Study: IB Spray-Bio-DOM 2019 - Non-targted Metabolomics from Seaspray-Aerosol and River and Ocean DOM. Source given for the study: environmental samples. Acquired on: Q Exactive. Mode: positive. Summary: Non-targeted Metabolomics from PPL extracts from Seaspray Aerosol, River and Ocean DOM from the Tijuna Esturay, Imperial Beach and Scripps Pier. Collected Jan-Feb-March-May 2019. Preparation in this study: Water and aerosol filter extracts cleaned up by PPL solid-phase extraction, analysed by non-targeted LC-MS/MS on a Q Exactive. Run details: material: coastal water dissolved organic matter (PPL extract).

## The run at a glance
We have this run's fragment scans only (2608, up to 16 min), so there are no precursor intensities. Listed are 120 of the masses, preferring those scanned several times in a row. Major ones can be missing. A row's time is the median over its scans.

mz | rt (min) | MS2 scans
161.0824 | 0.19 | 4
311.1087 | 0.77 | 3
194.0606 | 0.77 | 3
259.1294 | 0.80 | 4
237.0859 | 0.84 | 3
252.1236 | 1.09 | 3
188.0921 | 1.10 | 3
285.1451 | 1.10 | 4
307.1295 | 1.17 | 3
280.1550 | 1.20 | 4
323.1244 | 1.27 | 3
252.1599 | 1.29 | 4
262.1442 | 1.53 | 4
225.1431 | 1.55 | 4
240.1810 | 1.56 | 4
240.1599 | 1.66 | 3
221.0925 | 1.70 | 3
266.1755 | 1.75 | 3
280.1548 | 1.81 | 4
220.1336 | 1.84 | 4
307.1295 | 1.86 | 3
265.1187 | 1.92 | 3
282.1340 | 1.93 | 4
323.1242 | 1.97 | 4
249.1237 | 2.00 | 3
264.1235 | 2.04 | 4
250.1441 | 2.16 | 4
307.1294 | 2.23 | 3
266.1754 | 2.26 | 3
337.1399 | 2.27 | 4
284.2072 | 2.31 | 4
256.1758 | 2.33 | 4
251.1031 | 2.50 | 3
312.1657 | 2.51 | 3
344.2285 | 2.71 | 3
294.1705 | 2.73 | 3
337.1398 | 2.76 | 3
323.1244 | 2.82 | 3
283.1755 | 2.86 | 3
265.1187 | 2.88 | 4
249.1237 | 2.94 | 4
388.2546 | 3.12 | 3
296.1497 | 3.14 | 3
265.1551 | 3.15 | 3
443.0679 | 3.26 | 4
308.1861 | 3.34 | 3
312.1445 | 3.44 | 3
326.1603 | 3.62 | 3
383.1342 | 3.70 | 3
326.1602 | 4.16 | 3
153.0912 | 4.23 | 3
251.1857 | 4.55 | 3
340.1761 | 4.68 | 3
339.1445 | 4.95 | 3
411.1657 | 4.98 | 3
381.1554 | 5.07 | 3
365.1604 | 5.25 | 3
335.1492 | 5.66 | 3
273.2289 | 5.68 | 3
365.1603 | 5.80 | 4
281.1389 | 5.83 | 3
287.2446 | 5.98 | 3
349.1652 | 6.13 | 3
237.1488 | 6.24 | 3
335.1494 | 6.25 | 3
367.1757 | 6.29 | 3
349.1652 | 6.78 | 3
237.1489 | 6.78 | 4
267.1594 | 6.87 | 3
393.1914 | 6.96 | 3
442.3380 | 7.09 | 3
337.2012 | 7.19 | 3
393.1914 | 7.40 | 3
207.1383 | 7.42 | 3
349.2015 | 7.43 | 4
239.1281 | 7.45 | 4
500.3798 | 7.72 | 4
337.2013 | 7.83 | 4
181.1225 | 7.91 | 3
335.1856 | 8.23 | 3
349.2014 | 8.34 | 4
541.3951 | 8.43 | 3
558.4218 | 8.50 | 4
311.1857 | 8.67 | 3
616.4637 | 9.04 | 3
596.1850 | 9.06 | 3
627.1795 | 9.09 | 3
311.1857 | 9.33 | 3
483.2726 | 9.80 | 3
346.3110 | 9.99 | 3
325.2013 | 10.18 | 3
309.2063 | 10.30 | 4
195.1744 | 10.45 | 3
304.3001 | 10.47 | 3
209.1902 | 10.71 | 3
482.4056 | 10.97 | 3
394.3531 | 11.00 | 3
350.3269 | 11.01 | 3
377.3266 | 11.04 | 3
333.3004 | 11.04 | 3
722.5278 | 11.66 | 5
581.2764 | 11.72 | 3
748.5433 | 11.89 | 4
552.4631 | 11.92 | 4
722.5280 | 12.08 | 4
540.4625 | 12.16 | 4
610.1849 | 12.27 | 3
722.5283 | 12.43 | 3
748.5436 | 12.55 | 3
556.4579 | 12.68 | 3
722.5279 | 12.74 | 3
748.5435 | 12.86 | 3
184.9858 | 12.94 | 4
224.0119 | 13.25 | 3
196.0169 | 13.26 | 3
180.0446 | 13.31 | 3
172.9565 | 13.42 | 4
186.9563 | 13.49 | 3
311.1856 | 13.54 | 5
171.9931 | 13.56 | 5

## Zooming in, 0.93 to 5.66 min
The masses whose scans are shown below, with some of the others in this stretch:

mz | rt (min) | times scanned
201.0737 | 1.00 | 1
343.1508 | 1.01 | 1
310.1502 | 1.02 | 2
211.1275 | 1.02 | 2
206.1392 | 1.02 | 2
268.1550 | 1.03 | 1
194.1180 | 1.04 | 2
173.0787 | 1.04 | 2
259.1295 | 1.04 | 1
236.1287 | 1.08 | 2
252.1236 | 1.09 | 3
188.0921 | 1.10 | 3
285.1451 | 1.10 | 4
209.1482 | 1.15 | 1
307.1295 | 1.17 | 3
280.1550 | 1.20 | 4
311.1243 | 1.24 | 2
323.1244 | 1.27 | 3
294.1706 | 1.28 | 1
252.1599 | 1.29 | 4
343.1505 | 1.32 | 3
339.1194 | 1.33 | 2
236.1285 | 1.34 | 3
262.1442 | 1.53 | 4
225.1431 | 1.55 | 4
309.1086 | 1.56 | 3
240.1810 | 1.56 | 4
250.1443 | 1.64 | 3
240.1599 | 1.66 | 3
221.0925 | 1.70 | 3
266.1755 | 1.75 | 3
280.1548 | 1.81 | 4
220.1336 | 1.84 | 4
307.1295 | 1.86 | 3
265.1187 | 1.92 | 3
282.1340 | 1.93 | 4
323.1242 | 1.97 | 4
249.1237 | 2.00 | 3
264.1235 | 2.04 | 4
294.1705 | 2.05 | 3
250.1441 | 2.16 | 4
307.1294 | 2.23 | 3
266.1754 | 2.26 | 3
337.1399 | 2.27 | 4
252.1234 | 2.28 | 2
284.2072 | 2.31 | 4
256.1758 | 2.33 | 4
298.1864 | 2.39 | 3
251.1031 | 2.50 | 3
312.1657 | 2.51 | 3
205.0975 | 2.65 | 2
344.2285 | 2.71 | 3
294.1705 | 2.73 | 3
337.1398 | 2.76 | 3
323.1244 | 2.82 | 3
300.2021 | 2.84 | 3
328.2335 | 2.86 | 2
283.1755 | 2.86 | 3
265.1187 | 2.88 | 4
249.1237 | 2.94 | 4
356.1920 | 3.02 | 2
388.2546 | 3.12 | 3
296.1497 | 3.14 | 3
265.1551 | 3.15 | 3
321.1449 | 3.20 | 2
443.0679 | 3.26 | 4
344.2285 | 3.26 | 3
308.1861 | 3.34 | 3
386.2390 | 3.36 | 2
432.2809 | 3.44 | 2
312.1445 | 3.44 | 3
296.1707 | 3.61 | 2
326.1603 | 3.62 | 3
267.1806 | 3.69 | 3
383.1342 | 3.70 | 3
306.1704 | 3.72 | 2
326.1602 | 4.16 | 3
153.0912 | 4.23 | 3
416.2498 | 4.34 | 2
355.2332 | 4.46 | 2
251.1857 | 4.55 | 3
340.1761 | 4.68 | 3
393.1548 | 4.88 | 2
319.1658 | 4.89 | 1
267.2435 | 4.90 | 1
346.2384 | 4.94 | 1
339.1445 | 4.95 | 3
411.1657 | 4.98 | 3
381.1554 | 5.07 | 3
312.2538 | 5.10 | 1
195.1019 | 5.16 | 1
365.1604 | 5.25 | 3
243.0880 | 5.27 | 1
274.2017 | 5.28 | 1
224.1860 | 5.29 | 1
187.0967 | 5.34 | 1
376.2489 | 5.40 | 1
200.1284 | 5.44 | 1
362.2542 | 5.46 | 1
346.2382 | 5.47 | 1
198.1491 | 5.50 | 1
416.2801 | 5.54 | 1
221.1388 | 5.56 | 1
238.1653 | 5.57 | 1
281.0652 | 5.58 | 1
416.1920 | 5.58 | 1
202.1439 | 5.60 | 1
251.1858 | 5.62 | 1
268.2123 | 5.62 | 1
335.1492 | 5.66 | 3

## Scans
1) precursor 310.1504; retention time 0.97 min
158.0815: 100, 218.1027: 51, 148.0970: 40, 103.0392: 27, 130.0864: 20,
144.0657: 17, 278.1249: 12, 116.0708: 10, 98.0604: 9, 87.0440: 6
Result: C12H24NO8+; most likely C12H23NO8 as [M+H]+. No structure assigned. Confidence 0.91.
Peak formulas, by exact mass:
- 87.0440 C4H7O2+
- 98.0604 C5H8NO+
- 103.0392 C4H7O3+
- 116.0708 C5H10NO2+
- 130.0864 C6H12NO2+
- 144.0657 C6H10NO3+
- 148.0970 C6H14NO3+
- 158.0815 C7H12NO3+
- 218.1027 C9H16NO5+ (C3H8O3 lost)
Chance of each structure for C12H23NO8 [M+H]+:
- COC1OC(CC2(CO)NCC(O)C2O)C(O)C(O)C1O: 7%
- COC1OC(CN2CC(O)C(O)C2CO)C(O)C(O)C1O: 5%
- none of these: 88%

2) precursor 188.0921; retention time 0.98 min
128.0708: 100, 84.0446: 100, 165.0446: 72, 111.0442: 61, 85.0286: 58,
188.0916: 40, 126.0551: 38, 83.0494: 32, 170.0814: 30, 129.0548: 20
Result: Composition C8H14NO4+; not identified further. Confidence 1.00. Likely class: Organooxygen compounds.
Peak formulas, by exact mass:
- 83.0494 C5H7O+
- 84.0446 C4H6NO+
- 85.0286 C4H5O2+
- 111.0442 C6H7O2+ (C2H7NO2 lost)
- 126.0551 C6H8NO2+ (C2H6O2 lost)
- 128.0708 C6H10NO2+ (C2H4O2 lost)
- 129.0548 C6H9O3+ (C2H5NO lost)
- 170.0814 C8H12NO3+ (H2O lost)
- 188.0916 C8H14NO4+ precursor

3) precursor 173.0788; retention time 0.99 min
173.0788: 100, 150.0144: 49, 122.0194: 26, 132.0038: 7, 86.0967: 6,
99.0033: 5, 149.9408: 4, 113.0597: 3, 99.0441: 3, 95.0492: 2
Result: By mass alone: 99.0441 C5H7O2+.

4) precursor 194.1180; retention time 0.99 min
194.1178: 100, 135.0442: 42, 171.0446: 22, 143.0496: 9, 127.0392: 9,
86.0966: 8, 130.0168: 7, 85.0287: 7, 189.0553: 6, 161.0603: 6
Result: C11H16NO2+; most likely C11H15NO2 as [M+H]+. No structure assigned.

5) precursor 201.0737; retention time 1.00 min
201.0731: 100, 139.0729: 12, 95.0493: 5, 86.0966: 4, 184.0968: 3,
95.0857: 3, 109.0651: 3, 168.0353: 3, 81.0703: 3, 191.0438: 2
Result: Unassigned.

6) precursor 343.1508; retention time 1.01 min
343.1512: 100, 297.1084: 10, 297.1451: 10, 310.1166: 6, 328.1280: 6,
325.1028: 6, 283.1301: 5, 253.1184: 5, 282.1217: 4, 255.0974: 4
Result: C15H23N2O7+; most likely C15H22N2O7 as [M+H]+. No structure assigned. Confidence 0.94. Likely class: Carboxylic acids and derivatives.
Peak formulas, by exact mass:
- 253.1184 C12H17N2O4+ (C3H6O3 lost)
- 255.0974 C11H15N2O5+ (C4H8O2 lost)
- 282.1217 C13H18N2O5+•
- 283.1301 C13H19N2O5+ (C2H4O2 lost)
- 297.1084 C13H17N2O6+ (C2H6O lost)
- 297.1451 C14H21N2O5+ (CH2O2 lost)
- 310.1166 C14H18N2O6+•
- 328.1280 C14H20N2O7+•
- 343.1512 C15H23N2O7+ precursor

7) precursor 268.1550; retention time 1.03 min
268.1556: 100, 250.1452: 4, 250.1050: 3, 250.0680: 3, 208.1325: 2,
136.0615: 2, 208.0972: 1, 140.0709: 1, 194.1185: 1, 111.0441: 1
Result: C14H22NO4+; most likely C14H21NO4 as [M+H]+. No structure assigned.

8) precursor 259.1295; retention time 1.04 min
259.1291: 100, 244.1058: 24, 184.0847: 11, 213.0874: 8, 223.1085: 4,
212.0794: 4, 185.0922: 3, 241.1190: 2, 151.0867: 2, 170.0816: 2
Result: C11H19N2O5+; most likely C11H18N2O5 as [M+H]+. No structure assigned. Confidence 0.96.
Peak formulas, by exact mass:
- 151.0867 C8H11N2O+
- 170.0816 C8H12NO3+ (C3H7NO2 lost)
- 184.0847 C8H12N2O3+•
- 185.0922 C8H13N2O3+ (C3H6O2 lost)
- 212.0794 C9H12N2O4+•
- 213.0874 C9H13N2O4+ (C2H6O lost)
- 223.1085 C11H15N2O3+ (2 H2O lost)
- 241.1190 C11H17N2O4+ (H2O lost)
- 244.1058 C10H16N2O5+•
- 259.1291 C11H19N2O5+ precursor
Chance of each structure for C11H18N2O5 [M+H]+:
- aplysiapalythine C, CN=C1CC(O)(CO)CC(NCC(=O)O)=C1OC: 29%
- COC1=C(NC=C(O)CO)CC(O)(CO)CC1=N (in silico): 6%
- none of these: 65%

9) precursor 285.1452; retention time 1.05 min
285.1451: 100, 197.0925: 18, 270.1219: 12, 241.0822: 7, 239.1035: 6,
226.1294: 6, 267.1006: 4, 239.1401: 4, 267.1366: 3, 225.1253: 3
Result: Level 3: C13H20N2O5 | [M+H]+ | Palythene or isomer | O=C(O)CN=C1CC(O)(CO)CC(NC=CC)=C1OC Alternative with the same formula: CCC=NC1=C(OC)C(=NCC(=O)O)CC(O)(CO)C1. Compound class: Carboxylic acids and derivatives.
Peak formulas, by exact mass:
- 197.0925 C9H13N2O3+ (C4H8O2 lost)
- 239.1035 C11H15N2O4+ (C2H6O lost)
- 241.0822 C10H13N2O5+ (C3H8 lost)
- 270.1219 C12H18N2O5+•
- 285.1451 C13H21N2O5+ precursor

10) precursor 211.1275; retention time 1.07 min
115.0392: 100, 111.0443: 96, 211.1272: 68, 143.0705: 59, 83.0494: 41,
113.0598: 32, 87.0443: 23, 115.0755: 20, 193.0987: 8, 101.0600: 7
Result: No confident match or formula.

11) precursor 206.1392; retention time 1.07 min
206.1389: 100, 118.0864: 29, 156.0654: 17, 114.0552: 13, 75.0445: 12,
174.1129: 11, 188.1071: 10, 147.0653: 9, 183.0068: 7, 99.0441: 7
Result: Composition C9H20NO4+; not identified further. Confidence 0.91.
Peak formulas, by exact mass:
- 75.0445 C3H7O2+
- 99.0441 C5H7O2+
- 118.0864 C5H12NO2+ (C4H8O2 lost)
- 147.0653 C6H11O4+ (C3H9N lost)
- 174.1129 C8H16NO3+ (CH4O lost)
- 206.1389 C9H20NO4+ precursor

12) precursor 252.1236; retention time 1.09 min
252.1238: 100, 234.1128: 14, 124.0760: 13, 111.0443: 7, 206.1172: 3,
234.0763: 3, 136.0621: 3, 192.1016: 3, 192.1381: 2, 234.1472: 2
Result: Composition C13H18NO4+; not identified further. Confidence 1.00.
Peak formulas, by exact mass:
- 111.0443 C6H7O2+
- 124.0760 C7H10NO+
- 192.1016 C11H14NO2+ (C2H4O2 lost)
- 206.1172 C12H16NO2+ (CH2O2 lost)
- 234.1128 C13H16NO3+ (H2O lost)
- 252.1238 C13H18NO4+ precursor

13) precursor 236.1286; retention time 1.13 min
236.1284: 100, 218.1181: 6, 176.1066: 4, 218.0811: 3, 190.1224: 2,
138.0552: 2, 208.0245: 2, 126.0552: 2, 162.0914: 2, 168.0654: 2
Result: Composition C13H18NO3+; not identified further. Confidence 1.00.
Peak formulas, by exact mass:
- 126.0552 C6H8NO2+
- 138.0552 C7H8NO2+ (C6H10O lost)
- 162.0914 C10H12NO+ (C3H6O2 lost)
- 168.0654 C8H10NO3+ (C5H8 lost)
- 176.1066 C11H14NO+ (C2H4O2 lost)
- 190.1224 C12H16NO+ (CH2O2 lost)
- 218.1181 C13H16NO2+ (H2O lost)
- 236.1284 C13H18NO3+ precursor

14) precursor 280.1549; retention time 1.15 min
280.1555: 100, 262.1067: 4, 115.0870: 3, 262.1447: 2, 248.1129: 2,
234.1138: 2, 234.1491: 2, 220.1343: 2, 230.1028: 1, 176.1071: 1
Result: Tentative composition C15H22NO4+. A better scan would help confirm this. Confidence 0.87.
Peak formulas, by exact mass:
- 176.1071 C11H14NO+
- 220.1343 C13H18NO2+ (C2H4O2 lost)
- 234.1138 C13H16NO3+ (C2H6O lost)
- 234.1491 C14H20NO2+ (CH2O2 lost)
- 262.1447 C15H20NO3+ (H2O lost)
- 280.1555 C15H22NO4+ precursor

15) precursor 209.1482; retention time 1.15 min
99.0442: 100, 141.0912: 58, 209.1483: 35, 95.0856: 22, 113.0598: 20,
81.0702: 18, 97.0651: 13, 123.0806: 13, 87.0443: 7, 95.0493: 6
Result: Unassigned.

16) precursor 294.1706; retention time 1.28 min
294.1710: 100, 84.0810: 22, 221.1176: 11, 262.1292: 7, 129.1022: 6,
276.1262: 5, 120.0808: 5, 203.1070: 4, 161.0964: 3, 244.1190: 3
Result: Tentative composition C16H24NO4+. Confidence 0.80.
Peak formulas, by exact mass:
- 84.0810 C5H10N+
- 120.0808 C8H10N+
- 161.0964 C11H13O+
- 203.1070 C13H15O2+ (C3H9NO2 lost)
- 221.1176 C13H17O3+ (C3H7NO lost)
- 294.1710 C16H24NO4+ precursor

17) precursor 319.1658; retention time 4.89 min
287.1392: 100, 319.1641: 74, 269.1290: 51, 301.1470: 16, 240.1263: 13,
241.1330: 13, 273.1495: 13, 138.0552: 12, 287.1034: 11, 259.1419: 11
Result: C17H23N2O4+; most likely C17H22N2O4 as [M+H]+. No structure assigned. Confidence 0.79.
Peak formulas, by exact mass:
- 138.0552 C7H8NO2+
- 240.1263 C15H16N2O+•
- 241.1330 C15H17N2O+ (C2H6O3 lost)
- 269.1290 C16H17N2O2+
- 287.1392 C16H19N2O3+ (CH4O lost)
- 319.1641 C17H23N2O4+ precursor

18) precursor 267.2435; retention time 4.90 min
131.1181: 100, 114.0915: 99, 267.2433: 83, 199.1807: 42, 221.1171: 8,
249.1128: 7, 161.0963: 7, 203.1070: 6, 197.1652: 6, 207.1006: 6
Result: C16H31N2O+; most likely C16H30N2O as [M+H]+. No structure assigned. Confidence 0.99.
Peak formulas, by exact mass:
- 114.0915 C6H12NO+
- 131.1181 C6H15N2O+
- 197.1652 C11H21N2O+ (C5H10 lost)
- 199.1807 C11H23N2O+ (C5H8 lost)
- 267.2433 C16H31N2O+ precursor

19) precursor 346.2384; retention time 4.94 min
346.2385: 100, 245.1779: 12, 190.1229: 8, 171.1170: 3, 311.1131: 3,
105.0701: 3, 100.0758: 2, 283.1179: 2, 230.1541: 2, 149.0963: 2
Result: Tentative composition C21H32NO3+. Confidence 0.75.
Peak formulas, by exact mass:
- 100.0758 C5H10NO+
- 105.0701 C8H9+
- 149.0963 C10H13O+
- 171.1170 C13H15+
- 190.1229 C12H16NO+
- 230.1541 C15H20NO+
- 245.1779 C16H23NO+•
- 346.2385 C21H32NO3+ precursor

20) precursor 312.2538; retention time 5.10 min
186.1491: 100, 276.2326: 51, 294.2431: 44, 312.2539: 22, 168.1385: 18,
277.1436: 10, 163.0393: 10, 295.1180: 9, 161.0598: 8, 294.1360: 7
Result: C18H34NO3+; most likely C18H33NO3 as [M+H]+. No structure assigned. Confidence 0.76.
Peak formulas, by exact mass:
- 168.1385 C10H18NO+
- 186.1491 C10H20NO2+
- 276.2326 C18H30NO+ (2 H2O lost)
- 294.2431 C18H32NO2+ (H2O lost)
- 312.2539 C18H34NO3+ precursor

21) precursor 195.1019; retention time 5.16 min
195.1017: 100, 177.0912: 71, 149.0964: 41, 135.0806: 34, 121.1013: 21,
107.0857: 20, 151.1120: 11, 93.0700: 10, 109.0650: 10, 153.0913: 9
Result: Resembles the [M+H]+ spectrum of Terrecyclic Acid (C=C1C(=O)CC2C3CCC(C(=O)O)C12CC3(C)C, m/z 249.1485); the precursor differs by -C4H6. Formula C11H14O3, [M+H]+. The formula is firmer than the structure.
Peak formulas, by exact mass:
- 93.0700 C7H9+
- 107.0857 C8H11+ (C3H4O3 lost)
- 109.0650 C7H9O+ (C4H6O2 lost)
- 121.1013 C9H13+ (C2H2O3 lost)
- 135.0806 C9H11O+ (C2H4O2 lost)
- 149.0964 C10H13O+ (CH2O2 lost)
- 153.0913 C9H13O2+ (C2H2O lost)
- 177.0912 C11H13O2+ (H2O lost)
- 195.1017 C11H15O3+ precursor

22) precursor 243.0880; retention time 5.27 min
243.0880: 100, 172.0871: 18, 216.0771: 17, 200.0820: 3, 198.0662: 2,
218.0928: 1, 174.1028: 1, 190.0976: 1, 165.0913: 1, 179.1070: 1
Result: [M+H]+, C12H10N4O2, Cc1cc2nc3nc(O)nc(O)c3nc2cc1C, lumichrome [level 2] Regioisomers cannot be ruled out by MS2. Belongs to Organoheterocyclic compounds / Pteridines and derivatives.
Peak formulas, by exact mass:
- 172.0871 C10H10N3+ (C2HNO2 lost)
- 198.0662 C11H8N3O+ (CH3NO lost)
- 200.0820 C11H10N3O+ (HNCO lost)
- 216.0771 C11H10N3O2+ (HCN lost)
- 243.0880 C12H11N4O2+ precursor

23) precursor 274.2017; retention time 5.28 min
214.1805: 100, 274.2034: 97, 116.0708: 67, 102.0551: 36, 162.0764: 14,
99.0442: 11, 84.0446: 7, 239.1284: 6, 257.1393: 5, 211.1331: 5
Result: C14H28NO4+; most likely C14H27NO4 as [M+H]+. No structure assigned. Confidence 0.96. Likely class: Carboxylic acids and derivatives.
Peak formulas, by exact mass:
- 84.0446 C4H6NO+
- 99.0442 C5H7O2+
- 102.0551 C4H8NO2+
- 116.0708 C5H10NO2+
- 162.0764 C6H12NO4+
- 211.1331 C12H19O3+
- 214.1805 C12H24NO2+ (C2H4O2 lost)
- 274.2034 C14H28NO4+ precursor
Chance of each structure for C14H27NO4 [M+H]+:
- 3-[2-carboxyethyl(octyl)amino]propanoic acid, CCCCCCCCN(CCC(=O)O)CCC(=O)O: 36%
- 3-[2-carboxyethyl(2-ethylhexyl)amino]propanoic acid, CCCCC(CC)CN(CCC(=O)O)CCC(=O)O: 18%
- none of these: 46%

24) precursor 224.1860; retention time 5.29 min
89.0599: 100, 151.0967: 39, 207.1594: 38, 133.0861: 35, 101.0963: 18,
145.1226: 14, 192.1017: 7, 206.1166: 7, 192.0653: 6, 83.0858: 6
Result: Triethylene glycol monobutyl ether, CCCCOCCOCCOCCO; C10H22O4, [M+NH4]+. No standard was run. Confidence 0.93. Likely class: Organooxygen compounds.
Peak formulas, by exact mass:
- 83.0858 C6H11+
- 89.0599 C4H9O2+
- 101.0963 C6H13O+
- 145.1226 C8H17O2+
- 151.0967 C6H15O4+ (C4H11N lost)
- 207.1594 C10H23O4+ (NH3 lost)
Chance of each structure for C10H22O4 [M+NH4]+:
- Triethylene glycol monobutyl ether, CCCCOCCOCCOCCO: 93%
- none of these: 7%

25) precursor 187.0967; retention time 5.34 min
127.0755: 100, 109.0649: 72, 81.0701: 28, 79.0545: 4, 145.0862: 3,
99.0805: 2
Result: Composition C9H15O4+; not identified further. Confidence 1.00.
Peak formulas, by exact mass:
- 79.0545 C6H7+
- 81.0701 C6H9+
- 109.0649 C7H9O+ (C2H6O3 lost)
- 127.0755 C7H11O2+ (C2H4O2 lost)

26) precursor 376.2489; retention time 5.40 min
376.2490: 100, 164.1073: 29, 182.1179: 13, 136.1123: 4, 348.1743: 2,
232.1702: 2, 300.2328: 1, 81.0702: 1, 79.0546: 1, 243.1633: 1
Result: C22H34NO4+; most likely C22H33NO4 as [M+H]+. No structure assigned. Confidence 0.76.
Peak formulas, by exact mass:
- 136.1123 C9H14N+
- 164.1073 C10H14NO+
- 182.1179 C10H16NO2+
- 232.1702 C15H22NO+
- 376.2490 C22H34NO4+ precursor

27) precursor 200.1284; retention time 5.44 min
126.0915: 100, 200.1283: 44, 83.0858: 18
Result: C10H18NO3+; most likely C10H17NO3 as [M+H]+. No structure assigned. Confidence 0.96.
Peak formulas, by exact mass:
- 83.0858 C6H11+
- 126.0915 C7H12NO+ (C3H6O2 lost)
- 200.1283 C10H18NO3+ precursor

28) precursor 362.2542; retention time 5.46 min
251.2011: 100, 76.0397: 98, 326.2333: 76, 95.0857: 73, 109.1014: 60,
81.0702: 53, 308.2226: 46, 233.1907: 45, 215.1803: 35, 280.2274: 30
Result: C18H36NO6+; most likely C18H35NO6 as [M+H]+. No structure assigned. Confidence 0.97. Likely class: Carboxylic acids and derivatives.
Peak formulas, by exact mass:
- 76.0397 C2H6NO2+
- 81.0702 C6H9+
- 95.0857 C7H11+
- 109.1014 C8H13+
- 215.1803 C16H23+
- 233.1907 C16H25O+
- 251.2011 C16H27O2+
- 280.2274 C17H30NO2+
- 308.2226 C18H30NO3+ (3 H2O lost)
- 326.2333 C18H32NO4+ (2 H2O lost)
Chance of each structure for C18H35NO6 [M+H]+:
- O=C(O)CNC(=O)CCCCCCCC(O)C(O)CCCCCCO (in silico): 16%
- none of these: 84%

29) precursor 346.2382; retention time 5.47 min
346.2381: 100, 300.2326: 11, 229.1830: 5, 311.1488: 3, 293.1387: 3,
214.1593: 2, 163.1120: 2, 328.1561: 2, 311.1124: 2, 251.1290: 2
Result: Composition C21H32NO3+; not identified further. Confidence 0.98.
Peak formulas, by exact mass:
- 163.1120 C11H15O+
- 214.1593 C15H20N+
- 229.1830 C16H23N+•
- 300.2326 C20H30NO+ (CH2O2 lost)
- 346.2381 C21H32NO3+ precursor

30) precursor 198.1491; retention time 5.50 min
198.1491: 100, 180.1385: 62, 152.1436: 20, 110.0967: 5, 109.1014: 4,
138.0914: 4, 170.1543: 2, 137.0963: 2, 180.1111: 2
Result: Composition C11H20NO2+; not identified further. Confidence 1.00.
Peak formulas, by exact mass:
- 109.1014 C8H13+ (C3H7NO2 lost)
- 110.0967 C7H12N+ (C4H8O2 lost)
- 138.0914 C8H12NO+ (C3H8O lost)
- 152.1436 C10H18N+ (CH2O2 lost)
- 180.1385 C11H18NO+ (H2O lost)
- 198.1491 C11H20NO2+ precursor

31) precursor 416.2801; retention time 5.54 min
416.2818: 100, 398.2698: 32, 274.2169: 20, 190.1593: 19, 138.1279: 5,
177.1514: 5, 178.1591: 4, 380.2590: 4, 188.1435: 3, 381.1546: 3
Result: C25H38NO4+; most likely C25H37NO4 as [M+H]+. No structure assigned. Confidence 0.80.
Peak formulas, by exact mass:
- 138.1279 C9H16N+
- 177.1514 C12H19N+•
- 178.1591 C12H20N+
- 188.1435 C13H18N+
- 190.1593 C13H20N+
- 274.2169 C18H28NO+
- 380.2590 C25H34NO2+ (2 H2O lost)
- 398.2698 C25H36NO3+ (H2O lost)
- 416.2818 C25H38NO4+ precursor
Chance of each structure for C25H37NO4 [M+H]+:
- Phomacin C, CC1=CC2C=C(C)C(C)C3C(CC(C)C)NC(=O)C23C(=O)C=CC(O)CC(CO)C1: 9%
- Cytochrysin B, CC1=CC2C=C(C)C(C)C3C(CC(C)C)NC(=O)C23OC(=O)C=CC(O)CC(C)C1: 4%
- none of these: 87%

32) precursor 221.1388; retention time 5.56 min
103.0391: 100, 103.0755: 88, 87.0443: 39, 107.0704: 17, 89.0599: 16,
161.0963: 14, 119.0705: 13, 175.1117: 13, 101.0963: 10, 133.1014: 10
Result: C10H21O5+; most likely C10H20O5 as [M+H]+. No structure assigned. Confidence 0.94.
Peak formulas, by exact mass:
- 87.0443 C4H7O2+
- 89.0599 C4H9O2+
- 101.0963 C6H13O+
- 103.0391 C4H7O3+
- 103.0755 C5H11O2+
- 107.0704 C4H11O3+
- 119.0705 C5H11O3+
Chance of each structure for C10H20O5 [M+H]+:
- 2-[2-(2-butoxyethoxy)ethoxy]acetic acid, CCCCOCCOCCOCC(=O)O: 34%
- none of these: 66%

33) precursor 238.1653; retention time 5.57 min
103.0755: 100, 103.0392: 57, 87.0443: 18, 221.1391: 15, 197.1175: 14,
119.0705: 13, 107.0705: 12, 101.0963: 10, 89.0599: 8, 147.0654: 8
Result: Appears at about the same time as scan 32, and together they fit one molecule, C10H20O5, as [M+H]+ there and [M+NH4]+ here. The ion is then C10H24NO5+.
Peak formulas, by exact mass:
- 87.0443 C4H7O2+
- 89.0599 C4H9O2+
- 101.0963 C6H13O+
- 103.0392 C4H7O3+
- 103.0755 C5H11O2+
- 107.0705 C4H11O3+
- 119.0705 C5H11O3+
- 221.1391 C10H21O5+ (NH3 lost)
Chance of each structure for C10H20O5 [M+NH4]+:
- 2-[2-(2-butoxyethoxy)ethoxy]acetic acid, CCCCOCCOCCOCC(=O)O: 42%
- none of these: 58%

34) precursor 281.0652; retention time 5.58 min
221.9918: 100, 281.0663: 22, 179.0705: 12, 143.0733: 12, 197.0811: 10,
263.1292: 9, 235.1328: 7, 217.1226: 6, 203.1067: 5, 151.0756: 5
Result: Composition C13H18BrN2+; not identified further. Confidence 0.99.
Peak formulas, by exact mass:
- 143.0733 C10H9N+•
- 221.9918 C10H9BrN+ (C3H9N lost)
- 281.0663 C13H18BrN2+ precursor
Chance of each structure for C13H18BrN2 [M]+:
- 2-(5-bromo-1H-indol-3-yl)ethyl-trimethylazanium, C[N+](C)(C)CCc1c[nH]c2ccc(Br)cc12: 7%
- C[N+](C)(C)CCc1c[nH]c2cc(Br)ccc12 (in silico): 6%
- none of these: 87%

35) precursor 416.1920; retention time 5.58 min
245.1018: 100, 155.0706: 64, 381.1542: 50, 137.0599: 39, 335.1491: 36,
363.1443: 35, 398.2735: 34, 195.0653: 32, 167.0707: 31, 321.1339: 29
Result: Composition C19H30NO9+; not identified further. Confidence 0.98.
Peak formulas, by exact mass:
- 137.0599 C8H9O2+
- 155.0706 C8H11O3+
- 167.0707 C9H11O3+
- 195.0653 C10H11O4+
- 245.1018 C11H17O6+
- 321.1339 C17H21O6+
- 335.1491 C18H23O6+
- 363.1443 C19H23O7+ (2 H2O + NH3 lost)
- 381.1542 C19H25O8+ (H2O + NH3 lost)

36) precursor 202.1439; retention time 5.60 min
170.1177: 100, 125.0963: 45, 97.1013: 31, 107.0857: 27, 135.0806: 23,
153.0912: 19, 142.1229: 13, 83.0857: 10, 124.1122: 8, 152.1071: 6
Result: Composition C10H20NO3+; not identified further. Confidence 1.00. Likely class: Fatty Acyls.
Peak formulas, by exact mass:
- 83.0857 C6H11+
- 97.1013 C7H13+
- 107.0857 C8H11+
- 124.1122 C8H14N+ (C2H6O3 lost)
- 125.0963 C8H13O+ (C2H7NO2 lost)
- 135.0806 C9H11O+
- 142.1229 C8H16NO+ (C2H4O2 lost)
- 152.1071 C9H14NO+
- 153.0912 C9H13O2+
- 170.1177 C9H16NO2+ (CH4O lost)

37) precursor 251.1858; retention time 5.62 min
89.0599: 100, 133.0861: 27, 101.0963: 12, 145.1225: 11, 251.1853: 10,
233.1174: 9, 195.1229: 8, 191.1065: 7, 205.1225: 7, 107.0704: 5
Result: C12H26O5, [M+H]+: Tetraethyleneglycol monobutyl ether or an isomer (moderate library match). C(COCCOCCOCCO)OCCCC.
Peak formulas, by exact mass:
- 89.0599 C4H9O2+
- 101.0963 C6H13O+
- 107.0704 C4H11O3+
- 133.0861 C6H13O3+
- 145.1225 C8H17O2+
- 195.1229 C8H19O5+ (C4H8 lost)
- 251.1853 C12H27O5+ precursor

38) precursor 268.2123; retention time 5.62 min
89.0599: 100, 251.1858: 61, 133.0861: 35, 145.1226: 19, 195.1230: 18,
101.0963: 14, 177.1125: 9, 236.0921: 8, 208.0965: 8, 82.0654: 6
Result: Appears at about the same time as scan 37, and the two masses fit one molecule, C12H26O5, as [M+H]+ there and [M+NH4]+ here. [M+NH4]+ of C12H26O5, probably Tetraethyleneglycol monobutyl ether, CCCCOCCOCCOCCOCCO. Confidence 0.90. Likely class: Organooxygen compounds.
Peak formulas, by exact mass:
- 89.0599 C4H9O2+
- 101.0963 C6H13O+
- 133.0861 C6H13O3+
- 145.1226 C8H17O2+
- 195.1230 C8H19O5+ (C4H11N lost)
- 251.1858 C12H27O5+ (NH3 lost)
Chance of each structure for C12H26O5 [M+NH4]+:
- Tetraethyleneglycol monobutyl ether, CCCCOCCOCCOCCOCCO: 90%
- none of these: 10%

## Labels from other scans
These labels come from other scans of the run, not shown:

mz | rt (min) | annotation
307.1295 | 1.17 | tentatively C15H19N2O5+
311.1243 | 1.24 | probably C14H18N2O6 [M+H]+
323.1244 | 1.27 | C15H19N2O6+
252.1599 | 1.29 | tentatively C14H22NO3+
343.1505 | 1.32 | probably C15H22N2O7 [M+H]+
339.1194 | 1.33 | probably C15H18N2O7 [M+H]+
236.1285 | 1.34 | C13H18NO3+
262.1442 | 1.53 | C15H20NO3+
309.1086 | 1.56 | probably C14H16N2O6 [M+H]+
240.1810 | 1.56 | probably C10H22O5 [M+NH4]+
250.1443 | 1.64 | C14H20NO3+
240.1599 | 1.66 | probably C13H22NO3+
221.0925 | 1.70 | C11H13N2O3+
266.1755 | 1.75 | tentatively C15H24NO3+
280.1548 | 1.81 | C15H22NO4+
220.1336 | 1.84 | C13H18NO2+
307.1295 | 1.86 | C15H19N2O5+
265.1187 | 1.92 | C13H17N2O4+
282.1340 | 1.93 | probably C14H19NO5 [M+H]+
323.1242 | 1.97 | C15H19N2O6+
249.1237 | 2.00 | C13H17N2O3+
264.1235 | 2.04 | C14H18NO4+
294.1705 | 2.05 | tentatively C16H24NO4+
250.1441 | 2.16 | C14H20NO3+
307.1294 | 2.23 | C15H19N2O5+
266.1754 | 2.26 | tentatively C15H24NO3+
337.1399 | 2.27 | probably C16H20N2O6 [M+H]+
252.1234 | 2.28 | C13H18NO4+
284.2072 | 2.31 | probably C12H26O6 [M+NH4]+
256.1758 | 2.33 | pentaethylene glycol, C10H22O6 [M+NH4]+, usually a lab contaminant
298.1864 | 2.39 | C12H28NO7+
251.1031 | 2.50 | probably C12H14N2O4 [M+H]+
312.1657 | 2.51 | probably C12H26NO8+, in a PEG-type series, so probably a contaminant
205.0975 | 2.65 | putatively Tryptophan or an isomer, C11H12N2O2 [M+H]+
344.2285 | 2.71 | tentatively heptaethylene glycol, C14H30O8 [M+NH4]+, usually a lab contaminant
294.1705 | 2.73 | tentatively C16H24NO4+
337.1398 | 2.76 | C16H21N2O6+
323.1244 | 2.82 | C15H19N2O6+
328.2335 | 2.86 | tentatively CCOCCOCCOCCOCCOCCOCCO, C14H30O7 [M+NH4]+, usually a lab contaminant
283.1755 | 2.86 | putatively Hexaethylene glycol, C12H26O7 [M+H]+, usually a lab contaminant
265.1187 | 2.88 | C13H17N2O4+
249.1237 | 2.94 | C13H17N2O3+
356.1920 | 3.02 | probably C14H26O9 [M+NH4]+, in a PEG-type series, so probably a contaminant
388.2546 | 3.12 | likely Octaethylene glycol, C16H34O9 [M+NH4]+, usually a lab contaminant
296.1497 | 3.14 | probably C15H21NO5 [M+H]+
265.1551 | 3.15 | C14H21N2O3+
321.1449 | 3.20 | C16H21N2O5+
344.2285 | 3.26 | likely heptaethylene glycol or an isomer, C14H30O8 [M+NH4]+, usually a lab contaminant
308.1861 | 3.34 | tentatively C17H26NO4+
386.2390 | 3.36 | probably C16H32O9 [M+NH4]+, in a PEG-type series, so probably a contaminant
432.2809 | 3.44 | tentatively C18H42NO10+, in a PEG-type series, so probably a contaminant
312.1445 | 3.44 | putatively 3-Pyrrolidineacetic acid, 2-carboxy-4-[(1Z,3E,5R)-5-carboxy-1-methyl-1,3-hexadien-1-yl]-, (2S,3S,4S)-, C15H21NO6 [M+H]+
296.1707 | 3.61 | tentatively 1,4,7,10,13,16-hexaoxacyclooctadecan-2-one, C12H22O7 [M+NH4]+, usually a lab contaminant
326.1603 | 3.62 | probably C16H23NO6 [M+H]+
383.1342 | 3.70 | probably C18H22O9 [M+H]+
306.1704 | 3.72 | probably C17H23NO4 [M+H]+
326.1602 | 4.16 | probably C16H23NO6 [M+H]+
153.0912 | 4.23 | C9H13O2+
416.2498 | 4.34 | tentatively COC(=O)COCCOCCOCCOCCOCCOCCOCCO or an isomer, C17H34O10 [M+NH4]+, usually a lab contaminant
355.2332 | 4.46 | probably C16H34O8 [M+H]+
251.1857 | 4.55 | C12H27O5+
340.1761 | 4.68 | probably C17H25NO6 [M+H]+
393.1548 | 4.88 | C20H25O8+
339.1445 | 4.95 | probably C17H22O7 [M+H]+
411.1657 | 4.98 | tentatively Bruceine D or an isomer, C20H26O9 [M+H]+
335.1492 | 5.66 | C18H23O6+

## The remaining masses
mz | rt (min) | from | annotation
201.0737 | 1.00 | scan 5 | unlabelled
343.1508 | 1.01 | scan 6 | probably C15H22N2O7 [M+H]+
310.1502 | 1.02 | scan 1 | probably C12H23NO8 [M+H]+
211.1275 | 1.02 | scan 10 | unlabelled
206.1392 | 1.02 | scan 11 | C9H20NO4+
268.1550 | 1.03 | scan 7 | probably C14H21NO4 [M+H]+
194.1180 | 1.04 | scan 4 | probably C11H15NO2 [M+H]+
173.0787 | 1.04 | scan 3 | unlabelled
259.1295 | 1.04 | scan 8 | probably C11H18N2O5 [M+H]+
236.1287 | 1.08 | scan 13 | C13H18NO3+
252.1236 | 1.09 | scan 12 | C13H18NO4+
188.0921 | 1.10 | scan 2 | C8H14NO4+
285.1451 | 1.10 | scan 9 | tentatively Palythene or an isomer, C13H20N2O5 [M+H]+
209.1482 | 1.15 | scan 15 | unlabelled
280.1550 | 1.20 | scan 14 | tentatively C15H22NO4+
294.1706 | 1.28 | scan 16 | tentatively C16H24NO4+
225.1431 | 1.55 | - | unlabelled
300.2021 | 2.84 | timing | probably [M+NH4]+ of the molecule that gives 283.1755 (putatively Hexaethylene glycol), usually a lab contaminant
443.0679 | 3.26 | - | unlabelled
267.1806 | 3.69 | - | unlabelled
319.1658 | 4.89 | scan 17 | probably C17H22N2O4 [M+H]+
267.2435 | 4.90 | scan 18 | probably C16H30N2O [M+H]+
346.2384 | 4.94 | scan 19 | tentatively C21H32NO3+
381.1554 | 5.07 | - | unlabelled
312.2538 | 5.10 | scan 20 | probably C18H33NO3 [M+H]+
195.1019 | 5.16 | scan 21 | probably C11H14O3 [M+H]+
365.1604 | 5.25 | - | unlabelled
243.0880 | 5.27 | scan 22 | putatively lumichrome, C12H10N4O2 [M+H]+
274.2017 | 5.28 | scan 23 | probably C14H27NO4 [M+H]+
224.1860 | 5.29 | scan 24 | Triethylene glycol monobutyl ether, C10H22O4 [M+NH4]+, usually a lab contaminant
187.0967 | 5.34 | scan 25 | C9H15O4+
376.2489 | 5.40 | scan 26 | probably C22H33NO4 [M+H]+
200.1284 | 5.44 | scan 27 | probably C10H17NO3 [M+H]+
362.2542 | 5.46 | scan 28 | probably C18H35NO6 [M+H]+
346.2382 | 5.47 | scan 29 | C21H32NO3+
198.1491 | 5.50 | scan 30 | C11H20NO2+
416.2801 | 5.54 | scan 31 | probably C25H37NO4 [M+H]+
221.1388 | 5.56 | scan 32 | probably C10H20O5 [M+H]+
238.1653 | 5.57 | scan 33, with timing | probably [M+NH4]+ of the molecule that gives 221.1388 (C10H20O5)
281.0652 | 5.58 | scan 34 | C13H18BrN2+
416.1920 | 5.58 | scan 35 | C19H30NO9+
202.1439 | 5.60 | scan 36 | C10H20NO3+
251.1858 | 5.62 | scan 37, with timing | probably [M+H]+ of the molecule that gives 268.2123 (likely Tetraethyleneglycol monobutyl ether), usually a lab contaminant
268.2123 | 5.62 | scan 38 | likely Tetraethyleneglycol monobutyl ether, C12H26O5 [M+NH4]+, usually a lab contaminant

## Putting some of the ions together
- At 2.86 min, 2 masses probably come from one molecule, putatively Hexaethylene glycol (C12H26O7), usually a lab contaminant: 283.1755 [M+H]+ and 300.2021 [M+NH4]+.
- At 5.56 min, 2 masses probably come from one molecule, C10H20O5: 221.1388 [M+H]+ and 238.1653 [M+NH4]+.
- At 5.62 min, 2 masses probably come from one molecule, likely Tetraethyleneglycol monobutyl ether (C12H26O5), usually a lab contaminant: 268.2123 [M+NH4]+ and 251.1858 [M+H]+.